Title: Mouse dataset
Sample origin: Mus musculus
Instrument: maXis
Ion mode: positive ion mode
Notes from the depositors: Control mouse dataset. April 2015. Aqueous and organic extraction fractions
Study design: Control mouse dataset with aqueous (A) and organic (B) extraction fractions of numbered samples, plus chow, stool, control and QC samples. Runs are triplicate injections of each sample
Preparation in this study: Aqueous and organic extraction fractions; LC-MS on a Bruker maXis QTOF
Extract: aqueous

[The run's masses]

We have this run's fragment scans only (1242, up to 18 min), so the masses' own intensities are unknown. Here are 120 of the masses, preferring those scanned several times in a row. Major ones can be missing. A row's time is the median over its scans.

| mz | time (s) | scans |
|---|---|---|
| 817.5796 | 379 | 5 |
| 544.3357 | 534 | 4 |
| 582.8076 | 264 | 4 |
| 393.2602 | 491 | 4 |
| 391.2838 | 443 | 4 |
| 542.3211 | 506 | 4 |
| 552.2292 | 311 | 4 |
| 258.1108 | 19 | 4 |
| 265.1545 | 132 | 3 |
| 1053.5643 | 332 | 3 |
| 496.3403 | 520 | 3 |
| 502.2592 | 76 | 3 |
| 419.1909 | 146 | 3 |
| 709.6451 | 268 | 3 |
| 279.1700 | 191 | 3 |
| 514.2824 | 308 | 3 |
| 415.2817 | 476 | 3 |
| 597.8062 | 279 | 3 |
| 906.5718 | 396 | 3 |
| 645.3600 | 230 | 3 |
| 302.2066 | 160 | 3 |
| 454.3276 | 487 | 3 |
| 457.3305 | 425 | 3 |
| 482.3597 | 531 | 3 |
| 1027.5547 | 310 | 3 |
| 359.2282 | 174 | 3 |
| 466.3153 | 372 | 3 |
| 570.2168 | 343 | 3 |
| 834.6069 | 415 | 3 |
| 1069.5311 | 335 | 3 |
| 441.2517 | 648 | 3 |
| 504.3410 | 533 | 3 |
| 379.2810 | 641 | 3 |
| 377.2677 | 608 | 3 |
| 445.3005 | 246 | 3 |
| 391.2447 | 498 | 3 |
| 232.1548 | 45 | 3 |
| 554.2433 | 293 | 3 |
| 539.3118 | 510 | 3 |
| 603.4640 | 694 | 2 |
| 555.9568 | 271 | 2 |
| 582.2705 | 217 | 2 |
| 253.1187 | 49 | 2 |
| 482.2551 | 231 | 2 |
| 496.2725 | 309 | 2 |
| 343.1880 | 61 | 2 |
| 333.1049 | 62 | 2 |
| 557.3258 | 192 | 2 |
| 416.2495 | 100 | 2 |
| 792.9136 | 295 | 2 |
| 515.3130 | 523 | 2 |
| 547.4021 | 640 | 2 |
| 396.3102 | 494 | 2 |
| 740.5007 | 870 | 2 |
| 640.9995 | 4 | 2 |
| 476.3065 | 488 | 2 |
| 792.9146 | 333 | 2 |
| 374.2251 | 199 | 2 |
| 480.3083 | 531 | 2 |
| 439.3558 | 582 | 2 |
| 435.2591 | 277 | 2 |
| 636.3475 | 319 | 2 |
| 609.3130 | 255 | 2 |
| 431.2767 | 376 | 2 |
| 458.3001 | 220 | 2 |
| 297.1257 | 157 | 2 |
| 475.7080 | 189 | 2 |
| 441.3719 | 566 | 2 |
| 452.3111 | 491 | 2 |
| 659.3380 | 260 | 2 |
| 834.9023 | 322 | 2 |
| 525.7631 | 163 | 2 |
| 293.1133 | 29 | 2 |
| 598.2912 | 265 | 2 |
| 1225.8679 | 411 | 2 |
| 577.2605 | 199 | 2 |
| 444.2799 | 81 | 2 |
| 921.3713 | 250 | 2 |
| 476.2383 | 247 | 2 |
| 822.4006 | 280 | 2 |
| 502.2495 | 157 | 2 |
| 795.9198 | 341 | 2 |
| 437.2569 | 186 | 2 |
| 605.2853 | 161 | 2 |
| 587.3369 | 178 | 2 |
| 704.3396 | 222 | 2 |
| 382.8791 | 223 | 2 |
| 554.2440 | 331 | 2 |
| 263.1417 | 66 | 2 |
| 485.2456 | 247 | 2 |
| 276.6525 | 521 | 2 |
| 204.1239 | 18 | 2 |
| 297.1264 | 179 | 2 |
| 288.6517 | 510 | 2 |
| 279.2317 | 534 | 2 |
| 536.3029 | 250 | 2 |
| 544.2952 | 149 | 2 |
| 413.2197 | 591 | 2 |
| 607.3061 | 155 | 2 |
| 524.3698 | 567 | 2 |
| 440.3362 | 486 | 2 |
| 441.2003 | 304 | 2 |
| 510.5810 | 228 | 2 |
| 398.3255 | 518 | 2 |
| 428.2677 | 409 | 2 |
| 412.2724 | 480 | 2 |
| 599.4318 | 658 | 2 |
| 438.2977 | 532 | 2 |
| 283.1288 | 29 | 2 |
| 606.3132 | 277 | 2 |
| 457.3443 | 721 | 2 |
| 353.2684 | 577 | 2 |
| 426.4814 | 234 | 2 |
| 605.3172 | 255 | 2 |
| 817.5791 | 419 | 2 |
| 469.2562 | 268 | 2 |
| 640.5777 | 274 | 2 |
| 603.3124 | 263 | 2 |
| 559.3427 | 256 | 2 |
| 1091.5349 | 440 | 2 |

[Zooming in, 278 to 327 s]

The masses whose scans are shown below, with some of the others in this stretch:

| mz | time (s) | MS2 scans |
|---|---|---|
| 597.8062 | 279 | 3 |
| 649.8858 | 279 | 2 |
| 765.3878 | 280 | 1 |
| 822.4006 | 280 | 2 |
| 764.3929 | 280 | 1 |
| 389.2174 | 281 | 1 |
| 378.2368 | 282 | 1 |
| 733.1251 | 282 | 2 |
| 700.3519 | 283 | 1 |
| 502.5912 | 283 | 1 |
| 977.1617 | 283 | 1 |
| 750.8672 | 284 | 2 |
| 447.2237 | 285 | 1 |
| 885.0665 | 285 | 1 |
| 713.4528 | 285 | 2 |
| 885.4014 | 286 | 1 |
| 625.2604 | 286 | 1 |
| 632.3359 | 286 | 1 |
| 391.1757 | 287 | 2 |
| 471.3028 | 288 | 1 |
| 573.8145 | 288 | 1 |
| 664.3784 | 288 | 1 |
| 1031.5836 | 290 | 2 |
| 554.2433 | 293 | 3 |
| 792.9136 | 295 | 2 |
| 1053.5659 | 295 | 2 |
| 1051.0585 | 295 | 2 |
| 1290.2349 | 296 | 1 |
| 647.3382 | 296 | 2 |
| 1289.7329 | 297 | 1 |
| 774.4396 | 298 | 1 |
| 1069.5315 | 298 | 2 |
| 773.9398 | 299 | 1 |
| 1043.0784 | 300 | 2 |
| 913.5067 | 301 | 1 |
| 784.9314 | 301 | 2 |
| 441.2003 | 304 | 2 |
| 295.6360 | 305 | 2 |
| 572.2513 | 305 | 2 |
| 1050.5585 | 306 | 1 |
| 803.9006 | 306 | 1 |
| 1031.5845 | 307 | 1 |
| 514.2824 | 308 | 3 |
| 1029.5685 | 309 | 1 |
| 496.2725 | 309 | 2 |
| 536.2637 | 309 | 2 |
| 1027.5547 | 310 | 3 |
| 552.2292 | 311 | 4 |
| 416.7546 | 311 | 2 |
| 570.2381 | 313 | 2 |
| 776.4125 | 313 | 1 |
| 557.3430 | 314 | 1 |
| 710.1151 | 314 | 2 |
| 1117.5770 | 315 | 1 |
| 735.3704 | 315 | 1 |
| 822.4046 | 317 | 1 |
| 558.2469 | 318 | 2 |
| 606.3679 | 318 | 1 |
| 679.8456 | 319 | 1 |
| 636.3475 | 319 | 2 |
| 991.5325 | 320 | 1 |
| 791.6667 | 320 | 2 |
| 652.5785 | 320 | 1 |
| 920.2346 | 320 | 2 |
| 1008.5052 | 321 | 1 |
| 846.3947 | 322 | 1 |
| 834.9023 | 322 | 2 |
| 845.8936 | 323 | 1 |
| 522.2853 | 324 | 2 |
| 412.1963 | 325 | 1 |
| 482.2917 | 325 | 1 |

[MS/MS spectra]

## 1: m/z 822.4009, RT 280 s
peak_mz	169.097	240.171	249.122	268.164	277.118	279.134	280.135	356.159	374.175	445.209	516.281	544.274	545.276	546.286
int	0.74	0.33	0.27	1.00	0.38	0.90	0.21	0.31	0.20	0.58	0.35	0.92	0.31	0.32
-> Likely formula C41H55N7O11 ([M+H]+, ion C41H56N7O11+). Confidence 0.85.
Fragment ions:
  268.164 C13H22N3O3+
  249.122 C13H17N2O3+
  240.171 C12H22N3O2+
  169.097 C8H13N2O2+

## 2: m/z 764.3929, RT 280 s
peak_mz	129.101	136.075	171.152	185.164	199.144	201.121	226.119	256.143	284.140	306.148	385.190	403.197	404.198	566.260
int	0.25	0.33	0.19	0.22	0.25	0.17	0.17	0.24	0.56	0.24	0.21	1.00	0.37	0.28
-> Tentative composition C39H54N7O9+. Confidence 0.59.
Structure candidates for C39H53N7O9 [M+H]+, most likely first:
  CC(C)C(N)C(=O)NC(C(=O)NC(Cc1ccc(O)cc1)C(=O)N1CCCC1C(=O)NC(Cc1c[nH]c2ccccc12)C(=O)NC(C(=O)O)C(C)O)C(C)C (0.40)
  none of these (0.60)
Fragment ions:
  256.143 C15H18N3O+
  199.144 C10H19N2O2+
  185.164 C10H21N2O+
  136.075 C8H10NO+
  129.101 C6H13N2O+

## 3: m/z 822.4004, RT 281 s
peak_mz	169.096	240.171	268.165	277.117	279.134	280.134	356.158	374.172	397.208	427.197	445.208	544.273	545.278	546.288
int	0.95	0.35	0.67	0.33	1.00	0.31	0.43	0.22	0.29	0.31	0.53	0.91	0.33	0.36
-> Likely formula C41H55N7O11 ([M+H]+, ion C41H56N7O11+). Confidence 0.85. Class: Carboxylic acids and derivatives.
Fragment ions:
  268.165 C13H22N3O3+
  240.171 C12H22N3O2+
  169.096 C8H13N2O2+

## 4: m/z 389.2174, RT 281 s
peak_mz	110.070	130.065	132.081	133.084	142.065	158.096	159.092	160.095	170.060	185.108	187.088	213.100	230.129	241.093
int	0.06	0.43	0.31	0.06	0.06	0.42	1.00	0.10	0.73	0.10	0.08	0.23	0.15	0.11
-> [M+H]+ of C20H28N4O4; a weak lead is CC(C)CC(NC(=O)C(C)NC(=O)C(N)Cc1c[nH]c2ccccc12)C(=O)O or something close to it. Confidence 0.52.
Structure candidates for C20H28N4O4 [M+H]+, most likely first:
  CC(C)CC(NC(=O)C(C)NC(=O)C(N)Cc1c[nH]c2ccccc12)C(=O)O (0.15)
  CCC(C)C(NC(=O)C(C)NC(=O)C(N)Cc1c[nH]c2ccccc12)C(=O)O (0.08)
  none of these (0.77)
Fragment ions:
  241.093 C9H13N4O4+ (loss of C11H16)
  230.129 C13H16N3O+ (loss of C7H13NO3)
  213.100 C13H13N2O+ (loss of C7H16N2O3)
  185.108 C12H13N2+
  170.060 C11H8NO+
  159.092 C10H11N2+
  158.096 C11H12N+
  142.065 C10H8N+
  132.081 C9H10N+
  130.065 C9H8N+
  110.070 C5H8N3+

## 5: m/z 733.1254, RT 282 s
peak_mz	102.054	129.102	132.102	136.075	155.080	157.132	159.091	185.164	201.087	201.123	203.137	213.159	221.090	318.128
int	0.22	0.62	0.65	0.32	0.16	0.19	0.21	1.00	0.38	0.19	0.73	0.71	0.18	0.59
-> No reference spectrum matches. Formula: undetermined. Small ions: 102.054 C4H8NO2+.

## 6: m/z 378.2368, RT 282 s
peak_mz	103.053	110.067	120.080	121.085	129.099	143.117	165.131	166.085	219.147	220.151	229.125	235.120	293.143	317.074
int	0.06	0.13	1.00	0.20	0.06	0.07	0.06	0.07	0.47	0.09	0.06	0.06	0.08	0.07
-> Likely formula C20H31N3O4 ([M+H]+, ion C20H32N3O4+). Confidence 0.79.
Structure candidates for C20H31N3O4 [M+H]+, most likely first:
  Phe-Val-Leu, CC(C)CC(NC(=O)C(NC(=O)C(N)Cc1ccccc1)C(C)C)C(=O)O (0.17)
  Phe-Val-Ile, CCC(C)C(NC(=O)C(NC(=O)C(N)Cc1ccccc1)C(C)C)C(=O)O (0.15)
  Phe-Ile-Val, CCC(C)C(NC(=O)C(N)Cc1ccccc1)C(=O)NC(C(=O)O)C(C)C (0.07)
  Val-Phe-Ile, CCC(C)C(NC(=O)C(Cc1ccccc1)NC(=O)C(N)C(C)C)C(=O)O (0.03)
  none of these (0.58)
Fragment ions:
  219.147 C13H19N2O+ (loss of C7H13NO3)
  166.085 C9H12NO2+
  143.117 C7H15N2O+
  120.080 C8H10N+
  103.053 C8H7+

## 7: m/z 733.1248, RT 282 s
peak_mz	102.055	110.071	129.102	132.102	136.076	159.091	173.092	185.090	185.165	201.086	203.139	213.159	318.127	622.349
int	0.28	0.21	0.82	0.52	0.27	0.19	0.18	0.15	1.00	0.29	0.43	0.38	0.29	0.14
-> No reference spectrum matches. Formula: undetermined. Small ions: 102.055 C4H8NO2+.

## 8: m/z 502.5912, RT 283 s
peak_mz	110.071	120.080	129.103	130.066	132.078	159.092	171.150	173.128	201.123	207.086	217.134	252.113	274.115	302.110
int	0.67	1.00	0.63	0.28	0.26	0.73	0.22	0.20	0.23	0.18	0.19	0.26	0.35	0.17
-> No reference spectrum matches. Formula: undetermined. Small ions: 171.150 C9H19N2O+, 130.066 C9H8N+, 129.103 C6H13N2O+. Often a marker: 130.066 (indole methylene); isomers are possible.

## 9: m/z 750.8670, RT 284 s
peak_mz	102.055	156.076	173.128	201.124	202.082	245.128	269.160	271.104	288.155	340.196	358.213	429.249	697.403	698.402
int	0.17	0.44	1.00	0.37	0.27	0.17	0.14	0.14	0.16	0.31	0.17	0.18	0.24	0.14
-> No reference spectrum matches. Formula: undetermined. Small ions: 102.055 C4H8NO2+.

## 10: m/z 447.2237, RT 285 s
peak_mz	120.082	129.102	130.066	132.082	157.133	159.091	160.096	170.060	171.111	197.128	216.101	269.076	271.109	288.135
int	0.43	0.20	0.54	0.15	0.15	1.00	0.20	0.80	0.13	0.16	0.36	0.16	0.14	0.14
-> Likely formula C22H30N4O6 ([M+H]+, ion C22H31N4O6+). Confidence 0.95.
Structure candidates for C22H30N4O6 [M+H]+, most likely first:
  CC(C)CC(NC(=O)C(CCC(=O)O)NC(=O)C(N)Cc1c[nH]c2ccccc12)C(=O)O (0.13)
  CCC(C)C(NC(=O)C(CCC(=O)O)NC(=O)C(N)Cc1c[nH]c2ccccc12)C(=O)O (0.07)
  none of these (0.80)
Fragment ions:
  269.076 C11H13N2O6+ (loss of C11H18N2)
  216.101 C13H14NO2+
  197.128 C10H17N2O2+
  171.111 C8H15N2O2+
  170.060 C11H8NO+
  159.091 C10H11N2+
  157.133 C8H17N2O+
  130.066 C9H8N+
  129.102 C6H13N2O+
  120.082 C8H10N+

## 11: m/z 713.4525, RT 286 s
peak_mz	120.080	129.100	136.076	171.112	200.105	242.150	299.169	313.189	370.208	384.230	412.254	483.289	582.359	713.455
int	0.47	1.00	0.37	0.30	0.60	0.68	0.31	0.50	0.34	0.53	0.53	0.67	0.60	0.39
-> Likely formula C33H60N8O9 ([M+H]+, ion C33H61N8O9+). Confidence 0.90. Class: Carboxylic acids and derivatives.
Fragment ions:
  713.455 precursor
  171.112 C8H15N2O2+
  136.076 C8H10NO+
  120.080 C8H10N+

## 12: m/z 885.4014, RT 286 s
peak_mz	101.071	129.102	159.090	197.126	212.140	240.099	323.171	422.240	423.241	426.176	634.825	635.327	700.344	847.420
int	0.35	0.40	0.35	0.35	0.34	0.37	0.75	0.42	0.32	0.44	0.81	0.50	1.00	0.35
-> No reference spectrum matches. Formula: undetermined. Small ions: 101.071 C4H9N2O+.

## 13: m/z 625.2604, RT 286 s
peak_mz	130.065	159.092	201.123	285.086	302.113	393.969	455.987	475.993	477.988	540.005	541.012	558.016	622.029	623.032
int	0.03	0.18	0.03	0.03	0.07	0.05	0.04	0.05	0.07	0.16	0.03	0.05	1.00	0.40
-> Tentative composition C36H37N2O8+. Some main peaks are unassigned, so the spectrum may be mixed.

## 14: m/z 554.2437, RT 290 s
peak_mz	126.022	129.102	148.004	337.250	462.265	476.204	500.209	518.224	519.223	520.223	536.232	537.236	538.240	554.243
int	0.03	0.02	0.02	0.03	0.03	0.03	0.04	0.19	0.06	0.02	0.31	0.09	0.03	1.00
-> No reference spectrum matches. Formula: undetermined. Neutral losses: H2O to 536.232, 2 H2O to 518.224, 3 H2O to 500.209.

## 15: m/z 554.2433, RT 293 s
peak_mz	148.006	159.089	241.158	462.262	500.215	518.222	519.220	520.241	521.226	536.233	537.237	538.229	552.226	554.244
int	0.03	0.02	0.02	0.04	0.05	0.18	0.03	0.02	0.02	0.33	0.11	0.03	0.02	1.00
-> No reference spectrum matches. Formula: undetermined. Neutral losses: H2O to 536.233, 2 H2O to 518.222, 3 H2O to 500.215.

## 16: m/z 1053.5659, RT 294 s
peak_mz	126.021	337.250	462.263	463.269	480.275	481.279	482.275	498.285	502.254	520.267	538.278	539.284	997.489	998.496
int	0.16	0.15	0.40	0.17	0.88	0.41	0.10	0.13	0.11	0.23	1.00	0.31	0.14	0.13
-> The ion is C52H90N2NaO14S2+. Confidence 1.00. Class: Steroids and steroid derivatives.
Fragment ions:
  126.021 C2H8NO3S+

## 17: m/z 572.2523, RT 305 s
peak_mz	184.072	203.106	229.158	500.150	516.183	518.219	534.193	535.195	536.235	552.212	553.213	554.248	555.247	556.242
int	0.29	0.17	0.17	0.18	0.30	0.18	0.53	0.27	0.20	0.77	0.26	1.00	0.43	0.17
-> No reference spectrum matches. Formula: undetermined. Neutral losses: 2 H2O to 536.235, 3 H2O to 518.219.

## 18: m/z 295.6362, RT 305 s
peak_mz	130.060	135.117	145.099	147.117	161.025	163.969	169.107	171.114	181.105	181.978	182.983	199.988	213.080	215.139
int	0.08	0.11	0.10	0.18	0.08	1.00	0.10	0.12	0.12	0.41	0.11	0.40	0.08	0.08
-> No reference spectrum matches. Formula: undetermined.

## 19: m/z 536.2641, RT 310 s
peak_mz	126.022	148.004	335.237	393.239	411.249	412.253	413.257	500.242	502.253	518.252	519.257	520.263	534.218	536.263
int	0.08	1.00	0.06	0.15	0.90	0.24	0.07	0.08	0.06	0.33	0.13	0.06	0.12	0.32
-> [M+Na]+ of C26H43NO7S; a weak lead is CC(CCC(=O)NCCS(=O)(=O)O)C1CCC2C3C(O)CC4CC(O)CCC4(C)C3CC(=O)C12C or something close to it. Confidence 0.61. Class: Steroids and steroid derivatives.
Fragment ions:
  536.263 precursor
  518.252 C26H41NNaO6S+ (loss of H2O)
  126.022 C2H8NO3S+

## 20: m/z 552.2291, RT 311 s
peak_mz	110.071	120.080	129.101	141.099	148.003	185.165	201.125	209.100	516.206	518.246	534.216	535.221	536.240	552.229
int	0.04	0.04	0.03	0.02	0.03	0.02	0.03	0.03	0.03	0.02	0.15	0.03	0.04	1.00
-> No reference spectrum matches. Candidate ion formulas, none certain: C27H35N3NaO8+, score 0.19; C20H40N3NaO11P+, score 0.13. Neutral losses: H2O to 534.216, 2 H2O to 516.206.

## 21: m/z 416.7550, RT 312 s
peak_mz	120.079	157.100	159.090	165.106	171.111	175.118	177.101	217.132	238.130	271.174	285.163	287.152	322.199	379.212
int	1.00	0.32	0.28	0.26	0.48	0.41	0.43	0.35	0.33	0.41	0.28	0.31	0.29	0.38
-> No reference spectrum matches. Formula: undetermined.

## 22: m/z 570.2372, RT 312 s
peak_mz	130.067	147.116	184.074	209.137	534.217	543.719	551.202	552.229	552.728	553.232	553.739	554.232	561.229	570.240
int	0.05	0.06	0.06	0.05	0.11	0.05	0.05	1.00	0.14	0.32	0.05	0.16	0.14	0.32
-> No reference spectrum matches. Formula: undetermined. Neutral losses: H2O to 552.229, 2 H2O to 534.217. Small ions: 147.116 C11H15+.

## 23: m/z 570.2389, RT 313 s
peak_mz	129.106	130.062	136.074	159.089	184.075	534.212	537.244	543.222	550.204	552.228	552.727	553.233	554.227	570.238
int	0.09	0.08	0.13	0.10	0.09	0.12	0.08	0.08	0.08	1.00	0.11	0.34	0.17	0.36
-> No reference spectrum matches. Candidate ion formulas, none certain: C23H40NO15+, score 0.72; C36H32N3O4+, score 0.11. If right, neutral C23H39NO15, [M+H]+. Under C23H40NO15+: assigned ions: 552.228 C23H38NO14+, 543.222 C22H39O15+, 534.212 C23H36NO13+, 184.075 C12H10NO+, 136.074 C8H10NO+. Neutral losses: H2O to 552.228.

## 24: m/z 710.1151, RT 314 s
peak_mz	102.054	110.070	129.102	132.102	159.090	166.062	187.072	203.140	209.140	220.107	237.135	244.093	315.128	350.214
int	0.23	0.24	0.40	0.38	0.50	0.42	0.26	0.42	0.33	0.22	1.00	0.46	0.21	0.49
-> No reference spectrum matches. Formula: undetermined. Small ions: 102.054 C4H8NO2+.

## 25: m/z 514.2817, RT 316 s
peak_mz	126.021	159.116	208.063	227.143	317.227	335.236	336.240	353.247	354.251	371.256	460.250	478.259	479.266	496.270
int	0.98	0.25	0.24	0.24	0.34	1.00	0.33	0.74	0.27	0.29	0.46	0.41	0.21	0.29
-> Elutes with scan 19, and the two masses fit one molecule, C26H43NO7S, as [M+Na]+ there and [M+H]+ here. Without that clue: [M+H]+ of C26H43NO7S; best candidate, uncertain: 7-oxo-taurodeoxycholate, CC(CCC(=O)NCCS(=O)(=O)O)C1CCC2C3C(=O)CC4CC(O)CCC4(C)C3CC(O)C12C. Confidence 0.68. Class: Steroids and steroid derivatives.
Structure candidates for C26H43NO7S [M+H]+, most likely first:
  7-oxo-taurodeoxycholate, CC(CCC(=O)NCCS(=O)(=O)O)C1CCC2C3C(=O)CC4CC(O)CCC4(C)C3CC(O)C12C (0.68)
  none of these (0.32)
Fragment ions:
  496.270 C26H42NO6S+ (loss of H2O)
  478.259 C26H40NO5S+ (loss of 2 H2O)
  460.250 C26H38NO4S+ (loss of 3 H2O)
  371.256 C24H35O3+
  227.143 C16H19O+
  208.063 C7H14NO4S+
  159.116 C12H15+
  126.021 C2H8NO3S+

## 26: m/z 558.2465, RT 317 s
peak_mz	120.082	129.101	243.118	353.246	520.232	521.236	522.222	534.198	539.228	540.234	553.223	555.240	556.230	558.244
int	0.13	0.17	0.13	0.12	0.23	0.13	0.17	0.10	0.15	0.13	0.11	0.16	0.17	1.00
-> Formula C26H32FN7O6 ([M+H]+), rings plus double bonds: 14. No structure assigned.
Fragment ions:
  558.244 precursor
  540.234 C26H31FN7O5+ (loss of H2O)
  522.222 C26H29FN7O4+ (loss of 2 H2O)
  129.101 C6H13N2O+
  120.082 C5H11FNO+

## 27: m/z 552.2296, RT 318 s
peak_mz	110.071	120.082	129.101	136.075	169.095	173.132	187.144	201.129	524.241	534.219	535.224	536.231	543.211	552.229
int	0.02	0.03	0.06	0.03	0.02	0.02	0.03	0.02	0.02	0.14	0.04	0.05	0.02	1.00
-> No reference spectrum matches. Candidate ion formulas, none certain: C27H33F3N3O6+, score 0.12. Neutral losses: H2O to 534.219.

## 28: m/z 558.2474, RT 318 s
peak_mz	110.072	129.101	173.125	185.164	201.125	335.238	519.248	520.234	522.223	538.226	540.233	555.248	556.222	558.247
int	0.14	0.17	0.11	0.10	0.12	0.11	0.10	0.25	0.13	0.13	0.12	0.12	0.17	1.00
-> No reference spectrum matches. Formula: undetermined. Neutral losses: H2O to 540.233, 2 H2O to 522.223.

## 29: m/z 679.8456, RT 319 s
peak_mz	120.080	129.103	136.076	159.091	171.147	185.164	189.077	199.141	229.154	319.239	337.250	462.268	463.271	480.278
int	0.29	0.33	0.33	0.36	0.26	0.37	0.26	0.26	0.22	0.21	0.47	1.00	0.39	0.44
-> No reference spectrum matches. Formula: undetermined. Small ions: 129.103 C6H13N2O+, 120.080 C8H10N+. Often a marker: 120.080 (phenylalanine immonium); isomers are possible.

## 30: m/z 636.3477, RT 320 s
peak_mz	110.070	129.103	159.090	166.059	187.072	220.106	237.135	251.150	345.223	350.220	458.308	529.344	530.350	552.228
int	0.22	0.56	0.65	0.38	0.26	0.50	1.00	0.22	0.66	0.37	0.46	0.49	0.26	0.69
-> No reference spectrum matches. Formula: undetermined. Small ions: 129.103 C6H13N2O+.

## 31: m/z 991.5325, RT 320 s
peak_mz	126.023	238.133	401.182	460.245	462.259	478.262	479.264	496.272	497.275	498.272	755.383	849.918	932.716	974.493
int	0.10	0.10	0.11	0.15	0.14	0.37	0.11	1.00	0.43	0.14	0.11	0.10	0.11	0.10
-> Tentative composition C52H83N2O12S2+. Another ion of the same compound would help confirm this. Confidence 0.76.
Fragment ions:
  460.245 C29H34NO4+
  126.023 C2H8NO3S+

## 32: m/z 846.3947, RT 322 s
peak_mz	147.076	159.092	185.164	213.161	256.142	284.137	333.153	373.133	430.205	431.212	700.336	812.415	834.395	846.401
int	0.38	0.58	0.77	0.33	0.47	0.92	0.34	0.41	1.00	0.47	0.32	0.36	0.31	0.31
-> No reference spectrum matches. Formula: undetermined. Neutral losses: C6H10O4 to 700.336.

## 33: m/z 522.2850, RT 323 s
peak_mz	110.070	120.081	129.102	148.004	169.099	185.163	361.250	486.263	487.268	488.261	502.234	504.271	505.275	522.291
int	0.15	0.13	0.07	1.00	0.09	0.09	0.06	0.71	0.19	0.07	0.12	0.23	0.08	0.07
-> Tentative: Taurodeoxycholic acid (C26H45NO6S, [M+Na]+), CC(CCC(=O)NCCS(=O)(=O)O)C1CCC2C3CCC4CC(O)CCC4(C)C3CC(O)C12C, or a close isomer. The spectrum does not separate it from Taurochenodeoxycholic acid (CC(CCC(=O)NCCS(=O)(=O)O)C1CCC2C3C(O)CC4CC(O)CCC4(C)C3CCC12C). Class: Steroids and steroid derivatives.
Fragment ions:
  504.271 C26H43NNaO5S+ (loss of H2O)

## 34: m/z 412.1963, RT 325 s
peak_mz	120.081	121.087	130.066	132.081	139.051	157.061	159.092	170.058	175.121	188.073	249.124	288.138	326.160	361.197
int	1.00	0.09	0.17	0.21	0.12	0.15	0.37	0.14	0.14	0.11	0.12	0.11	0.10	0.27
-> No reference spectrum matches. Formula: undetermined. Small ions: 132.081 C9H10N+, 130.066 C9H8N+, 120.081 C8H10N+. Often a marker: 130.066 (indole methylene), 120.081 (phenylalanine immonium); isomers are possible.

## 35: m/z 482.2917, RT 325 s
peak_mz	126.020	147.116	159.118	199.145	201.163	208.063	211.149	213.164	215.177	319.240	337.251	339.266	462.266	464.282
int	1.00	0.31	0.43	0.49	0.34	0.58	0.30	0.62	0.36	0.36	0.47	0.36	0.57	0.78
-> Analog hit: (((3a,7a,14a)-3,7,14-trihydroxy-24-oxocholan-24-yl)amino)ethanesulfonic acid | CC(CCC(=O)NCCS(=O)(=O)O)C1CCC2(O)C3C(O)CC4CC(O)CCC4(C)C3CCC12C | [M+H-2H2O]+ | delta +2.0157 | +H2. That gives C26H44NO5S+. The link is tentative.
Fragment ions:
  464.282 C26H42NO4S+ (loss of H2O)
  339.266 C24H35O+
  337.251 C24H33O+
  319.240 C24H31+
  215.177 C16H23+
  208.063 C7H14NO4S+
  201.163 C15H21+
  147.116 C11H15+
  126.020 C2H8NO3S+

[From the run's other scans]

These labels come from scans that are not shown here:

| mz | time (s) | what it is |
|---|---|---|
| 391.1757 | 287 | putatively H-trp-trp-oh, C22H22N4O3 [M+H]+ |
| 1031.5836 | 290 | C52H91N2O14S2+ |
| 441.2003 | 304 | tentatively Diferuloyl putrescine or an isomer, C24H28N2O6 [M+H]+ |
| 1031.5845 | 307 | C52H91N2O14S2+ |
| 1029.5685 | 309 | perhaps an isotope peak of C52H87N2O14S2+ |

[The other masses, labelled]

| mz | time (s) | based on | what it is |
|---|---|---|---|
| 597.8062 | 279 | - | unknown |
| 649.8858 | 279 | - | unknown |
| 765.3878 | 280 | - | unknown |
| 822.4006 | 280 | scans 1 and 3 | probably C41H55N7O11 [M+H]+ |
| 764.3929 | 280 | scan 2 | tentatively C39H54N7O9+ |
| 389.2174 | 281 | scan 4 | tentatively CC(C)CC(NC(=O)C(C)NC(=O)C(N)Cc1c[nH]c2ccccc12)C(=O)O or an isomer, C20H28N4O4 [M+H]+ |
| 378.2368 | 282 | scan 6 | probably C20H31N3O4 [M+H]+ |
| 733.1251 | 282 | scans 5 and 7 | unknown |
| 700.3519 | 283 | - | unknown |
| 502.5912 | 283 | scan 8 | unknown |
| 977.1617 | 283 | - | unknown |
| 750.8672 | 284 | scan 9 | unknown |
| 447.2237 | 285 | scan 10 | probably C22H30N4O6 [M+H]+ |
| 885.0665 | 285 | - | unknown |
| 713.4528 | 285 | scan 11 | probably C33H60N8O9 [M+H]+ |
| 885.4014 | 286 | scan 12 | unknown |
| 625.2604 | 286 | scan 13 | tentatively C36H37N2O8+ (the spectrum may be mixed) |
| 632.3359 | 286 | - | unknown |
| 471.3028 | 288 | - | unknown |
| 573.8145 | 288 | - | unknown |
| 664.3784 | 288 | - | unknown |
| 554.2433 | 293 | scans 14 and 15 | unknown |
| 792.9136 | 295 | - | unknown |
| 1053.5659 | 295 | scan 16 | C52H90N2NaO14S2+ |
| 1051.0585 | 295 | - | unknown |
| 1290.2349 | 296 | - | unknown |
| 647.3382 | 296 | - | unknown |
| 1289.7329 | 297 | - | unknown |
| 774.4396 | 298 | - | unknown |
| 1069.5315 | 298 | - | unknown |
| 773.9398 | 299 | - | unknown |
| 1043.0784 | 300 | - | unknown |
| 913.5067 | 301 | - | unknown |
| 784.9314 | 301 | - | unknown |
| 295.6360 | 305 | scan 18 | unknown |
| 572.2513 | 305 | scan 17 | unknown |
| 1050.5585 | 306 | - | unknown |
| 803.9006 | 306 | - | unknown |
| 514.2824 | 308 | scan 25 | tentatively 7-oxo-taurodeoxycholate, C26H43NO7S [M+H]+ |
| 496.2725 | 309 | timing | probably [M+H-H2O]+ of the molecule that gives 514.2824 (tentatively 7-oxo-taurodeoxycholate) |
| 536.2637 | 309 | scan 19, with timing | tentatively CC(CCC(=O)NCCS(=O)(=O)O)C1CCC2C3C(O)CC4CC(O)CCC4(C)C3CC(=O)C12C or an isomer, C26H43NO7S [M+Na]+, though it may just be [M+Na]+ of the molecule that gives 514.2824 (tentatively 7-oxo-taurodeoxycholate) |
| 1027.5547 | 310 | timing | probably [2M+H]+ of the molecule that gives 514.2824 (tentatively 7-oxo-taurodeoxycholate) |
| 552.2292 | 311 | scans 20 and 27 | unknown |
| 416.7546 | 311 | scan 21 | unknown |
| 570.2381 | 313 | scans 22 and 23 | unknown |
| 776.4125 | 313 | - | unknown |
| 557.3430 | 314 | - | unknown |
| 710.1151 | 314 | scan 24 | unknown |
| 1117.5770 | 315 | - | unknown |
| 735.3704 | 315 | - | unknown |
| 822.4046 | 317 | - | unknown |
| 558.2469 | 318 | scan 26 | probably C26H32FN7O6 [M+H]+ |
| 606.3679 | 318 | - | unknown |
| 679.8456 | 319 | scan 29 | unknown |
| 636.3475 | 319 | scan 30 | unknown |
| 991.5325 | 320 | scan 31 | tentatively C52H83N2O12S2+ |
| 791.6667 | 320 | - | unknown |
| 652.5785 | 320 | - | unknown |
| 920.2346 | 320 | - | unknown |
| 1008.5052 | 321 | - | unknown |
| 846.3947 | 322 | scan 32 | unknown |
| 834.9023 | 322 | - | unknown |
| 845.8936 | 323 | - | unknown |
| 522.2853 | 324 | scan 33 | tentatively Taurodeoxycholic acid or an isomer, C26H45NO6S [M+Na]+ |
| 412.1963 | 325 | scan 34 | unknown |
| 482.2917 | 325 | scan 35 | C26H44NO5S+ |

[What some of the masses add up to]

- At 308 s, 3 masses probably come from one molecule, tentatively 7-oxo-taurodeoxycholate (C26H43NO7S): 514.2824 [M+H]+, 496.2725 [M+H-H2O]+ and 1027.5547 [2M+H]+.